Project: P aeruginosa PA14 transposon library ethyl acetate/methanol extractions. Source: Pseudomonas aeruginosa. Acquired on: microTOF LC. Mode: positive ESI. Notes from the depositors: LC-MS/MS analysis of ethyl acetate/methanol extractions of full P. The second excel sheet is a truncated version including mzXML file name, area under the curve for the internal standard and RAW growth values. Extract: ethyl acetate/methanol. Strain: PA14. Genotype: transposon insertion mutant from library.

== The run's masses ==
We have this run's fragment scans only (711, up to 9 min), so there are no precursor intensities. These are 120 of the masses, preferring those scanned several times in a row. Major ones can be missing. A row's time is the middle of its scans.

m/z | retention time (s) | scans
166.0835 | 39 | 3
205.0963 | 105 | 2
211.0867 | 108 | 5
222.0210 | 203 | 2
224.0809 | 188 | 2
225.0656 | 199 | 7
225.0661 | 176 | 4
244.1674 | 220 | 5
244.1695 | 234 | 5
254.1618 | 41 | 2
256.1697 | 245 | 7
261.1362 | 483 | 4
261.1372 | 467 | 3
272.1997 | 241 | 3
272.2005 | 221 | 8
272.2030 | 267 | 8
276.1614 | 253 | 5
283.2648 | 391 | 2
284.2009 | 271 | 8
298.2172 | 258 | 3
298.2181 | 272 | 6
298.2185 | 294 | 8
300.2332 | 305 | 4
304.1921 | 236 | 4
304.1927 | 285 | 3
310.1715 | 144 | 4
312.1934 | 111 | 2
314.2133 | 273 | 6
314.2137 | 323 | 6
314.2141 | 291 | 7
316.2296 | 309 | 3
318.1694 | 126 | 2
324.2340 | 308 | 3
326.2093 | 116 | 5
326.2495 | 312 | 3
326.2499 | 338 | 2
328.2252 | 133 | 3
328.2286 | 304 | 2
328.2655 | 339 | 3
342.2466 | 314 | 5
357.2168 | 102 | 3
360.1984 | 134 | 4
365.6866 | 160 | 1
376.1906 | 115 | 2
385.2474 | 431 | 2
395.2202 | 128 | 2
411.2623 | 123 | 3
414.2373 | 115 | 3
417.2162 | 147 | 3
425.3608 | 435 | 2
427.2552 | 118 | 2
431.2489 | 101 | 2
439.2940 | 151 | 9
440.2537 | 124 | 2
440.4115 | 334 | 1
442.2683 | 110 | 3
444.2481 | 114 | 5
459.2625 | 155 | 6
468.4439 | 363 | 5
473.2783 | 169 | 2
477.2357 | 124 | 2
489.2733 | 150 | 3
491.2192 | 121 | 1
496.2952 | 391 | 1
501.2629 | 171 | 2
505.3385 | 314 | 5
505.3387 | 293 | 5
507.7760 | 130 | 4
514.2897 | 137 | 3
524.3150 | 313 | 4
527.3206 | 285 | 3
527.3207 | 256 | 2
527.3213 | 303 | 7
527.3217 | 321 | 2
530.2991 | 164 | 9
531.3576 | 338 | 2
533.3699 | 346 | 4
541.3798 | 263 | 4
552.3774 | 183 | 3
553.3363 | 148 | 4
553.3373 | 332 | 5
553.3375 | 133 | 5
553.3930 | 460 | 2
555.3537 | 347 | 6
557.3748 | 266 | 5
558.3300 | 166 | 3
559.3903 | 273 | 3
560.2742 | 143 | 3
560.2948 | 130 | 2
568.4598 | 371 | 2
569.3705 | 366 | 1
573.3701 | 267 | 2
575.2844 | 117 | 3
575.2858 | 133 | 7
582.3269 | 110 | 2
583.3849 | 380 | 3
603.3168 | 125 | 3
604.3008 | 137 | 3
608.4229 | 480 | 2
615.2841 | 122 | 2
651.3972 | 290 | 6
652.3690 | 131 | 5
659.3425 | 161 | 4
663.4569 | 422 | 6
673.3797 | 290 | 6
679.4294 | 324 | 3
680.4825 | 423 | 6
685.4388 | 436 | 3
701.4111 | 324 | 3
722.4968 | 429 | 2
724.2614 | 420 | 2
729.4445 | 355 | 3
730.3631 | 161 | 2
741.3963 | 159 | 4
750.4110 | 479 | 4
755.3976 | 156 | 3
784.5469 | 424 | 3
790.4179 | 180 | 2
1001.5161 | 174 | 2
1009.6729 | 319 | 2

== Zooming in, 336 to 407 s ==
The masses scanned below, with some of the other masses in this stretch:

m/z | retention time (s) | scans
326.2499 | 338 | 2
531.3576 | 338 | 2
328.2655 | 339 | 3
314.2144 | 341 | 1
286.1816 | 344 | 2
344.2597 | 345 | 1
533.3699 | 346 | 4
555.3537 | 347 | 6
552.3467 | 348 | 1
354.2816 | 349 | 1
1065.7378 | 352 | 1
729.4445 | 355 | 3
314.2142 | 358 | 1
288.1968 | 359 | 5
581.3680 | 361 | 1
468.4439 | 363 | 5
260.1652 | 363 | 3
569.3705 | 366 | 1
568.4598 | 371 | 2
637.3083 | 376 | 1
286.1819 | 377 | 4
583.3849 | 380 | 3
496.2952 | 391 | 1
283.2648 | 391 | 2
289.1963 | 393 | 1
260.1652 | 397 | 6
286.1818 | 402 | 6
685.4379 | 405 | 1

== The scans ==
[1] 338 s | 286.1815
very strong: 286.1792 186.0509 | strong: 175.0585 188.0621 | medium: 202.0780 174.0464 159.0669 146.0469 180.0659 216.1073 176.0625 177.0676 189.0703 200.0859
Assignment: Ion formula probably C18H24NO2+. This scan alone may not settle the call. Some main peaks are unassigned, so the spectrum may be mixed.

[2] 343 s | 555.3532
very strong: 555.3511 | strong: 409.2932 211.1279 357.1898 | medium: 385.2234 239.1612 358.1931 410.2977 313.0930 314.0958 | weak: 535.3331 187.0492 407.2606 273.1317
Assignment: Tentatively CCCCCCCCCC(CC(=O)O)OC(=O)CC(CCCCCCC)OC1OC(C)C(O)C(O)C1O or a related isomer (C28H52O9, [M+Na]+). Estimated probability 0.51. Likely class: Fatty Acyls.
Fragment ions: m/z 555.3511 C28H52NaO9+ precursor | m/z 409.2932 C22H42NaO5+ | m/z 407.2606 C20H39O8+ | m/z 313.0930 C12H18NaO8+ | m/z 239.1612 C12H24NaO3+ | m/z 211.1279 C10H20NaO3+
Ranked candidates for C28H52O9 [M+Na]+: CCCCCCCCCC(CC(=O)O)OC(=O)CC(CCCCCCC)OC1OC(C)C(O)C(O)C1O (0.41) | CCCCCCCCCC(CC(=O)OC(CCCCCCC)CC(=O)O)OC1OC(C)C(O)C(O)C1O (0.14) | something else (0.45)

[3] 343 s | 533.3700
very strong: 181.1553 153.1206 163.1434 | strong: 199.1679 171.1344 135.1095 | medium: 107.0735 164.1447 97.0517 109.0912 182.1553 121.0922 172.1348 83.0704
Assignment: Comes out with scan 2, and the two masses fit one molecule, C28H52O9, as [M+Na]+ there and [M+H]+ here. That would make the ion C28H53O9+.

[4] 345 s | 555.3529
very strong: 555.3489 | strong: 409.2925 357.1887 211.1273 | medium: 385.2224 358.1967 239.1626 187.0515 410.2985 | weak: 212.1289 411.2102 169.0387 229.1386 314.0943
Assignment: Tentatively CCCCCCCCCC(CC(=O)O)OC(=O)CC(CCCCCCC)OC1OC(C)C(O)C(O)C1O or a related isomer (C28H52O9, [M+Na]+). Estimated probability 0.51. Likely class: Fatty Acyls.
Fragment ions: m/z 555.3489 C28H52NaO9+ precursor | m/z 409.2925 C22H42NaO5+ | m/z 229.1386 C10H22NaO4+
Ranked candidates for C28H52O9 [M+Na]+: CCCCCCCCCC(CC(=O)O)OC(=O)CC(CCCCCCC)OC1OC(C)C(O)C(O)C1O (0.40) | CCCCCCCCCC(CC(=O)OC(CCCCCCC)CC(=O)O)OC1OC(C)C(O)C(O)C1O (0.15) | something else (0.45)

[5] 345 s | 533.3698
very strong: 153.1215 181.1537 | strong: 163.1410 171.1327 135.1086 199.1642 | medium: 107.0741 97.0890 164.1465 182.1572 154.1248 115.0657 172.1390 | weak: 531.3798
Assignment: Appears at about the same time as scan 2, and the two masses fit one molecule, C28H52O9, as [M+Na]+ there and [M+H]+ here. So this ion is probably C28H53O9+.

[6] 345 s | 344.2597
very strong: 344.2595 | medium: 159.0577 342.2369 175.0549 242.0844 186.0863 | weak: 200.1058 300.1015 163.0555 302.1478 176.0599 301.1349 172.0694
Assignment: Ion formula probably C22H34NO2+. This scan alone may not settle the call.

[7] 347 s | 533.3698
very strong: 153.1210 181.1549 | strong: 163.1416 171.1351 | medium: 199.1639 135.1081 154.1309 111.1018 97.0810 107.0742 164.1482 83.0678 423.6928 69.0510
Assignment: Elutes with scan 2, and together they fit one molecule, C28H52O9, as [M+Na]+ there and [M+H]+ here. That would make the ion C28H53O9+.

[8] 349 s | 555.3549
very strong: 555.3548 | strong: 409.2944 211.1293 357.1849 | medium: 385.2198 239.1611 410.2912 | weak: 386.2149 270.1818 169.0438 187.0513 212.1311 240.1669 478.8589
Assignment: Tentatively CCCCCCCCCC(CC(=O)O)OC(=O)CC(CCCCCCC)OC1OC(C)C(O)C(O)C1O or a related isomer (C28H52O9, [M+Na]+). Estimated probability 0.51. Likely class: Fatty Acyls.
Fragment ions: m/z 555.3548 C28H52NaO9+ precursor | m/z 357.1849 C16H30NaO7+ | m/z 239.1611 C12H24NaO3+ | m/z 211.1293 C10H20NaO3+
Ranked candidates for C28H52O9 [M+Na]+: CCCCCCCCCC(CC(=O)O)OC(=O)CC(CCCCCCC)OC1OC(C)C(O)C(O)C1O (0.41) | CCCCCCCCCC(CC(=O)OC(CCCCCCC)CC(=O)O)OC1OC(C)C(O)C(O)C1O (0.14) | something else (0.45)

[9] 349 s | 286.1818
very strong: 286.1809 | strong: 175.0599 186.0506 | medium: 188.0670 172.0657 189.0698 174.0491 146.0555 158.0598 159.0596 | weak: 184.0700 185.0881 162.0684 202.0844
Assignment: Ion formula probably C18H24NO2+. This scan alone may not settle the call.

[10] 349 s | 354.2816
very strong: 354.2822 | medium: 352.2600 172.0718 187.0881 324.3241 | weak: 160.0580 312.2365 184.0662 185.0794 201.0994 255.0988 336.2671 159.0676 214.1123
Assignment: Composition C24H36NO+; not identified further. This scan alone may not settle the call.

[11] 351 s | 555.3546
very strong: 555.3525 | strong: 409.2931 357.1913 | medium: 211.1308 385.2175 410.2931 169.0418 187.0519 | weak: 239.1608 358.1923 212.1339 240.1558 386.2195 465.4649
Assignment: Tentatively CCCCCCCCCC(CC(=O)O)OC(=O)CC(CCCCCCC)OC1OC(C)C(O)C(O)C1O or a related isomer (C28H52O9, [M+Na]+). Estimated probability 0.52. Likely class: Fatty Acyls.
Fragment ions: m/z 555.3525 C28H52NaO9+ precursor | m/z 409.2931 C22H42NaO5+ | m/z 239.1608 C12H24NaO3+
Ranked candidates for C28H52O9 [M+Na]+: CCCCCCCCCC(CC(=O)O)OC(=O)CC(CCCCCCC)OC1OC(C)C(O)C(O)C1O (0.40) | CCCCCCCCCC(CC(=O)OC(CCCCCCC)CC(=O)O)OC1OC(C)C(O)C(O)C1O (0.15) | something else (0.45)

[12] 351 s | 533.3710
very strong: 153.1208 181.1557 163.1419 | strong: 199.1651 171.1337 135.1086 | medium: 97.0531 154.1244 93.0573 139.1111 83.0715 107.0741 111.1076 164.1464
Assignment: Elutes with scan 2, and the two masses fit one molecule, C28H52O9, as [M+Na]+ there and [M+H]+ here. The ion is then C28H53O9+.

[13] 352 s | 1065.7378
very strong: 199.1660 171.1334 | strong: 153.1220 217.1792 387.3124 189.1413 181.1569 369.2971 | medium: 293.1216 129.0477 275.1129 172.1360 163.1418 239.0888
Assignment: Ion formula probably C56H105O18+. Another ion of the same compound would help confirm this. Some main peaks are unassigned, so the spectrum may be mixed.

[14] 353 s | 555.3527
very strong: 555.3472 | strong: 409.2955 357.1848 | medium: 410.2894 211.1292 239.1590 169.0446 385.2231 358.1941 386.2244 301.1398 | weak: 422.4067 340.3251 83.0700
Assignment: Tentatively CCCCCCCCCC(CC(=O)O)OC(=O)CC(CCCCCCC)OC1OC(C)C(O)C(O)C1O or a related isomer (C28H52O9, [M+Na]+). Estimated probability 0.51. Likely class: Fatty Acyls.
Fragment ions: m/z 555.3472 C28H52NaO9+ precursor | m/z 357.1848 C16H30NaO7+ | m/z 239.1590 C12H24NaO3+ | m/z 211.1292 C10H20NaO3+
Ranked candidates for C28H52O9 [M+Na]+: CCCCCCCCCC(CC(=O)O)OC(=O)CC(CCCCCCC)OC1OC(C)C(O)C(O)C1O (0.41) | CCCCCCCCCC(CC(=O)OC(CCCCCCC)CC(=O)O)OC1OC(C)C(O)C(O)C1O (0.14) | something else (0.45)

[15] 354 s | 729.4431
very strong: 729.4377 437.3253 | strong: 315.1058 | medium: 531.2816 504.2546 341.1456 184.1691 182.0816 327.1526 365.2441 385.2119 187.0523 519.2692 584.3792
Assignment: C36H66NaO13+; most likely C36H66O13 as [M+Na]+. No structure assigned. This scan alone may not settle the call. Estimated probability 0.80.
Fragment ions: m/z 729.4377 C36H66NaO13+ precursor | m/z 341.1456 C13H25O10+
Ranked candidates for C36H66O13 [M+Na]+: CCCCCCCCCC(CC(=O)O)OC(=O)CC(CCCCCCCCC)OC1OC(C)C(O)C(O)C1OC1OC(C)C(O)C(O)C1O (0.35) | something else (0.65)

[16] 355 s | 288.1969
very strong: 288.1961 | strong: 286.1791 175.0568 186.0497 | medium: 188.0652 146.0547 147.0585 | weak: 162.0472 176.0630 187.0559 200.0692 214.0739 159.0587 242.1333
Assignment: Composition C18H26NO2+; not identified further. This scan alone may not settle the call.

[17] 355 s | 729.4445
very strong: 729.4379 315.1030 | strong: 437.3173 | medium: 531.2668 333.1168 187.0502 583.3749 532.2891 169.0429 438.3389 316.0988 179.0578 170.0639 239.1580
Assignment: C36H66NaO13+; most likely C36H66O13 as [M+Na]+. No structure assigned. Estimated probability 0.87. Likely class: Fatty Acyls. This scan alone may not settle the call.
Ranked candidates for C36H66O13 [M+Na]+: CCCCCCCCCCCC(CC(=O)OC(CCCCCCC)CC(=O)O)OC1OC(C)C(O)C(O)C1OC1OC(C)C(O)C(O)C1O (in silico) (0.16) | something else (0.84)

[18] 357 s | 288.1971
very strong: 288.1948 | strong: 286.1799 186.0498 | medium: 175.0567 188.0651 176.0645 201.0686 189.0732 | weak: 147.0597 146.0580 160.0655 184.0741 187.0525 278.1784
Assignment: Ion formula probably C18H26NO2+. This scan alone may not settle the call.

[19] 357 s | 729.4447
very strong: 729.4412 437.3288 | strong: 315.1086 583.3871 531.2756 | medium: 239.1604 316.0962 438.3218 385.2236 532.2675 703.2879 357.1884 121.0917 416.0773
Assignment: C36H66NaO13+; most likely C36H66O13 as [M+Na]+. No structure assigned. This scan alone may not settle the call. Estimated probability 0.76.
Fragment ions: m/z 729.4412 C36H66NaO13+ precursor | m/z 239.1604 C12H24NaO3+
Ranked candidates for C36H66O13 [M+Na]+: CCCCCCCCCCCC(CC(=O)OC(CCCCCCC)CC(=O)O)OC1OC(C)C(O)C(O)C1OC1OC(C)C(O)C(O)C1O (in silico) (0.14) | something else (0.86)

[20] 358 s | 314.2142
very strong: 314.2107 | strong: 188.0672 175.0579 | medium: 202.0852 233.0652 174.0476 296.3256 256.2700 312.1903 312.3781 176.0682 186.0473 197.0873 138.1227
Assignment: Ion formula probably C20H28NO2+. This scan alone may not settle the call.

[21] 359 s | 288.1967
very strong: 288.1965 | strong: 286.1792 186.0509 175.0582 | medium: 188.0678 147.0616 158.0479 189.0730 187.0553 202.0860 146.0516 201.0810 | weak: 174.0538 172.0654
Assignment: Ion formula probably C18H26NO2+. This scan alone may not settle the call.

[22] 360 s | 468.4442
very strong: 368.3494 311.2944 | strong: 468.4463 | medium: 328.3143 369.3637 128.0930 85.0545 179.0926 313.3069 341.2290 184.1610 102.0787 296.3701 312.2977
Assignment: [M+H]+ of C29H57NO3; probably CCCCCCCCCCCCCCCCCC(=O)OCCN1C(C)(C)CC(O)CC1(C)C or a near isomer. Estimated probability 0.73. Likely class: Fatty Acyls.
Fragment ions: m/z 468.4463 C29H58NO3+ precursor | m/z 368.3494 C23H46NO2+ | m/z 313.3069 C20H41O2+ | m/z 311.2944 C20H39O2+

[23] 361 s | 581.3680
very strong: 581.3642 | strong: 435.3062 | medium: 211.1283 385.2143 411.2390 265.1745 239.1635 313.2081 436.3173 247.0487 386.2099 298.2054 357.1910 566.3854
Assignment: C30H54NaO9+; most likely C30H54O9 as [M+Na]+. No structure assigned. Estimated probability 0.91. Likely class: Fatty Acyls. This scan alone may not settle the call.
Fragment ions: m/z 581.3642 C30H54NaO9+ precursor | m/z 435.3062 C24H44NaO5+ | m/z 265.1745 C14H26NaO3+ | m/z 211.1283 C10H20NaO3+
Ranked candidates for C30H54O9 [M+Na]+: CCCCCCCC=CC(CC(=O)O)OC(=O)CC(CCCCCCCCC)OC1OC(C)C(O)C(O)C1O (in silico) (0.12) | CCCCCCC=CCCCC(CC(=O)OC(CCCCCCC)CC(=O)O)OC1OC(C)C(O)C(O)C1O (0.05) | something else (0.83)

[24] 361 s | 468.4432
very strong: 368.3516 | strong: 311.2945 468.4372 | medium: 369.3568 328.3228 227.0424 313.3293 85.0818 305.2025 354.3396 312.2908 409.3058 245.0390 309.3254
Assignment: Tentatively CCCCCCCCCCCCCCCCCC(=O)OCCN1C(C)(C)CC(O)CC1(C)C or a related isomer (C29H57NO3, [M+H]+). Estimated probability 0.59. Likely class: Fatty Acyls.
Fragment ions: m/z 468.4372 C29H58NO3+ precursor | m/z 368.3516 C23H46NO2+ | m/z 354.3396 C22H44NO2+ | m/z 328.3228 C20H42NO2+ | m/z 312.2908 C19H38NO2+ | m/z 311.2945 C20H39O2+

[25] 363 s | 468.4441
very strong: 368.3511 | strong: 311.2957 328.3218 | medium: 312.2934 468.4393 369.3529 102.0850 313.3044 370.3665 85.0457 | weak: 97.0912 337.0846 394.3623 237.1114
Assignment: Tentatively CCCCCCCCCCCCCCCCCC(=O)OCCN1C(C)(C)CC(O)CC1(C)C or a related isomer (C29H57NO3, [M+H]+). Estimated probability 0.65. Likely class: Fatty Acyls. This scan alone may not settle the call.
Fragment ions: m/z 468.4393 C29H58NO3+ precursor | m/z 370.3665 C23H48NO2+ | m/z 368.3511 C23H46NO2+ | m/z 328.3218 C20H42NO2+ | m/z 311.2957 C20H39O2+

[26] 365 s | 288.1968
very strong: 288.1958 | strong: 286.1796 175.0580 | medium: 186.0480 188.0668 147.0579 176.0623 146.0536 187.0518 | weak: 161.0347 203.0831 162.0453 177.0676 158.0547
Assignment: Composition C18H26NO2+; not identified further. This scan alone may not settle the call.

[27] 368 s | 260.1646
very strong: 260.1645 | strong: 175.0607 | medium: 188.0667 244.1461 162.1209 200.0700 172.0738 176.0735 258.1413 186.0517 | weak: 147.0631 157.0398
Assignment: Tentatively 2-heptyl-3-hydroxy-4(1H)-Quinolone, CCCCCCCc1nc2ccccc2c(O)c1O or a related isomer (C16H21NO2, [M+H]+).

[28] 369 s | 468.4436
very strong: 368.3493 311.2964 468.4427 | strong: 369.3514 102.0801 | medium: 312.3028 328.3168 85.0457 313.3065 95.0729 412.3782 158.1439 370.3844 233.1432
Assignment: Tentatively CCCCCCCCCCCCCCCCCC(=O)OCCN1C(C)(C)CC(O)CC1(C)C or a related isomer (C29H57NO3, [M+H]+). Estimated probability 0.57.
Fragment ions: m/z 468.4427 C29H58NO3+ precursor | m/z 412.3782 C25H50NO3+ | m/z 368.3493 C23H46NO2+ | m/z 313.3065 C20H41O2+ | m/z 311.2964 C20H39O2+

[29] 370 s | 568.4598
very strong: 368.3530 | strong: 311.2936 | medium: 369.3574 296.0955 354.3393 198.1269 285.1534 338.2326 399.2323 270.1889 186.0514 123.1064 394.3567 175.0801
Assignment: C33H62NO6+; most likely C33H61NO6 as [M+H]+. No structure assigned. This scan alone may not settle the call. Estimated probability 0.80.
Fragment ions: m/z 368.3530 C23H46NO2+ | m/z 354.3393 C22H44NO2+ | m/z 338.2326 C19H32NO4+ | m/z 311.2936 C20H39O2+ | m/z 198.1269 C14H16N+
Ranked candidates for C33H61NO6 [M+H]+: CCCCCCCCCCCCCCCCCC(=O)OCCN1C(C)(C)CC(OC(=O)CCC(=O)O)CC1(C)C (in silico) (0.16) | something else (0.84)

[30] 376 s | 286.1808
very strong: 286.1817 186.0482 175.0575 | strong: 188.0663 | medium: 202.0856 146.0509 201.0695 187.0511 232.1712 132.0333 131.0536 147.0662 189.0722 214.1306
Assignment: C18H24NO2+; most likely C18H23NO2 as [M+H]+. No structure assigned. Some main peaks are unassigned, so the spectrum may be mixed.

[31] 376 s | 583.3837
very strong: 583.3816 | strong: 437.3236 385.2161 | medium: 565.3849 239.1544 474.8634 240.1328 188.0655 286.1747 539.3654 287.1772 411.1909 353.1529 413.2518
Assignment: C30H56NaO9+; most likely C30H56O9 as [M+Na]+. No structure assigned. Estimated probability 0.92. Likely class: Fatty Acyls. This scan alone may not settle the call.
Fragment ions: m/z 583.3816 C30H56NaO9+ precursor | m/z 437.3236 C24H46NaO5+ | m/z 385.2161 C18H34NaO7+ | m/z 353.1529 C16H26NaO7+
Ranked candidates for C30H56O9 [M+Na]+: CCCCCCCCCC(CC(=O)O)OC(=O)CC(CCCCCCCCC)OC1OC(C)C(O)C(O)C1O (0.45) | something else (0.55)

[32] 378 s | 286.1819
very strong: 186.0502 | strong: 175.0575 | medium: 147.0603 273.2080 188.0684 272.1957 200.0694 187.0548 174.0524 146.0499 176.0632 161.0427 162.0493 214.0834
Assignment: Ion formula probably C18H24NO2+. This scan alone may not settle the call. Some main peaks are unassigned, so the spectrum may be mixed.

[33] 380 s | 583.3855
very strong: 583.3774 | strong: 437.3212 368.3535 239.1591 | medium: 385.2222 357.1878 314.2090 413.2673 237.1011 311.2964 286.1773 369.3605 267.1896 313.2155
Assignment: C30H56NaO9+; most likely C30H56O9 as [M+Na]+. No structure assigned. Estimated probability 0.91. Likely class: Fatty Acyls. This scan alone may not settle the call.
Fragment ions: m/z 583.3774 C30H56NaO9+ precursor | m/z 437.3212 C24H46NaO5+ | m/z 311.2964 C20H39O2+ | m/z 239.1591 C12H24NaO3+
Ranked candidates for C30H56O9 [M+Na]+: CCCCCCCCCC(CC(=O)O)OC(=O)CC(CCCCCCCCC)OC1OC(C)C(O)C(O)C1O (0.45) | something else (0.55)

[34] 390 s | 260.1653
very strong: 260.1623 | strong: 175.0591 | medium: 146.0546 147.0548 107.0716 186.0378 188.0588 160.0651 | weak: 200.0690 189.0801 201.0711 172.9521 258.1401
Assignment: Ion formula probably C16H22NO2+.

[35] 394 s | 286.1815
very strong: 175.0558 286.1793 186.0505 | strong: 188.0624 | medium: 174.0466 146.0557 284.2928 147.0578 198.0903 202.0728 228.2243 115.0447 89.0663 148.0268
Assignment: C18H24NO2+; most likely C18H23NO2 as [M+H]+. No structure assigned. Some main peaks are unassigned, so the spectrum may be mixed.

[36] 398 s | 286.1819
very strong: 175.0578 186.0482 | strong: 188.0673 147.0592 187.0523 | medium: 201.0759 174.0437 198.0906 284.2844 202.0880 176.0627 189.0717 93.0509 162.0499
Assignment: Ion formula probably C18H24NO2+. This scan alone may not settle the call. Some main peaks are unassigned, so the spectrum may be mixed.

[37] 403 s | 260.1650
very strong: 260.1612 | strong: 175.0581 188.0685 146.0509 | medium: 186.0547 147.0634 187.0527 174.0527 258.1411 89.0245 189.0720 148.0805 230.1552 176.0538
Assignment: Ion formula probably C16H22NO2+. Some main peaks are unassigned, so the spectrum may be mixed.

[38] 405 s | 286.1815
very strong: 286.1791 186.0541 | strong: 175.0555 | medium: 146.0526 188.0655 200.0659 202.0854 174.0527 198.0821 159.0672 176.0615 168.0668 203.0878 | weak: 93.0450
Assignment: C18H24NO2+; most likely C18H23NO2 as [M+H]+. No structure assigned. Estimated probability 0.77.
Fragment ions: m/z 286.1791 C18H24NO2+ precursor | m/z 202.0854 C12H12NO2+ | m/z 186.0541 C11H8NO2+
Ranked candidates for C18H23NO2 [M+H]+: 1-hydroxy-2-(non-1-en-1-yl)quinolin-4-one, CCCCCCCC=Cc1cc(=O)c2ccccc2n1O (0.44) | CC1(C)CC(=Cc2nc3cc(O)ccc3o2)CC(C)(C)C1 (0.07) | CC1(C)CC(=Cc2nc3ccc(O)cc3o2)CC(C)(C)C1 (0.04) | something else (0.45)

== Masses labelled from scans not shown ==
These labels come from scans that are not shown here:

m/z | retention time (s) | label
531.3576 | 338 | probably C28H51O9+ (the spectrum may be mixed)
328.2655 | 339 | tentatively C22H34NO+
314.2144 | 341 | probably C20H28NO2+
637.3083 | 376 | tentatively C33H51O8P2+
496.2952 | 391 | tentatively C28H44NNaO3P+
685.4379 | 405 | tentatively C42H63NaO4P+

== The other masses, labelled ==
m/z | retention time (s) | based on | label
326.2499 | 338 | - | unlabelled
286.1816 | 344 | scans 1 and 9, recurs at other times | tentatively C18H24NO2+ (the spectrum may be mixed) (perhaps background, or a peak's tail)
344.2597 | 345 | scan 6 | tentatively C22H34NO2+
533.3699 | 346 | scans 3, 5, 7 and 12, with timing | probably [M+H]+ of the molecule that gives 555.3537 (C28H52O9)
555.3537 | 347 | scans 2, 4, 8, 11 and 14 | tentatively CCCCCCCCCC(CC(=O)O)OC(=O)CC(CCCCCCC)OC1OC(C)C(O)C(O)C1O or an isomer, C28H52O9 [M+Na]+
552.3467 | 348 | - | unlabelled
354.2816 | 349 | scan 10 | probably C24H36NO+
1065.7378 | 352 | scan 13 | tentatively C56H105O18+ (the spectrum may be mixed)
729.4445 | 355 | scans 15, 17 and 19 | probably C36H66O13 [M+Na]+
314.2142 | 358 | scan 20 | tentatively C20H28NO2+
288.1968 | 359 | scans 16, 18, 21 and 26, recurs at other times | probably C18H26NO2+ (perhaps background, or a peak's tail)
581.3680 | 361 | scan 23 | probably C30H54O9 [M+Na]+
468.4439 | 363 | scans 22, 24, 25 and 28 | likely CCCCCCCCCCCCCCCCCC(=O)OCCN1C(C)(C)CC(O)CC1(C)C or an isomer, C29H57NO3 [M+H]+, usually a lab contaminant
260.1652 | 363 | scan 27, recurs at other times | tentatively 2-heptyl-3-hydroxy-4(1H)-Quinolone or an isomer, C16H21NO2 [M+H]+ (perhaps background, or a peak's tail)
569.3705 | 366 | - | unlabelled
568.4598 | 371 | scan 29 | probably C33H61NO6 [M+H]+
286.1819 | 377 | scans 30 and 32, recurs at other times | probably C18H23NO2 [M+H]+ (the spectrum may be mixed) (perhaps background, or a peak's tail)
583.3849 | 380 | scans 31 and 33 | probably C30H56O9 [M+Na]+
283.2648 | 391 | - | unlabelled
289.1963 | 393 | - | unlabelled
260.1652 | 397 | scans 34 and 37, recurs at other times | tentatively C16H22NO2+ (perhaps background, or a peak's tail)
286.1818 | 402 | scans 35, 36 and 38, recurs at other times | probably C18H23NO2 [M+H]+ (the spectrum may be mixed) (perhaps background, or a peak's tail)

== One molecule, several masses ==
- At 347 s, 2 masses probably come from one molecule, tentatively CCCCCCCCCC(CC(=O)O)OC(=O)CC(CCCCCCC)OC1OC(C)C(O)C(O)C1O or an isomer (C28H52O9): 555.3537 [M+Na]+ and 533.3699 [M+H]+.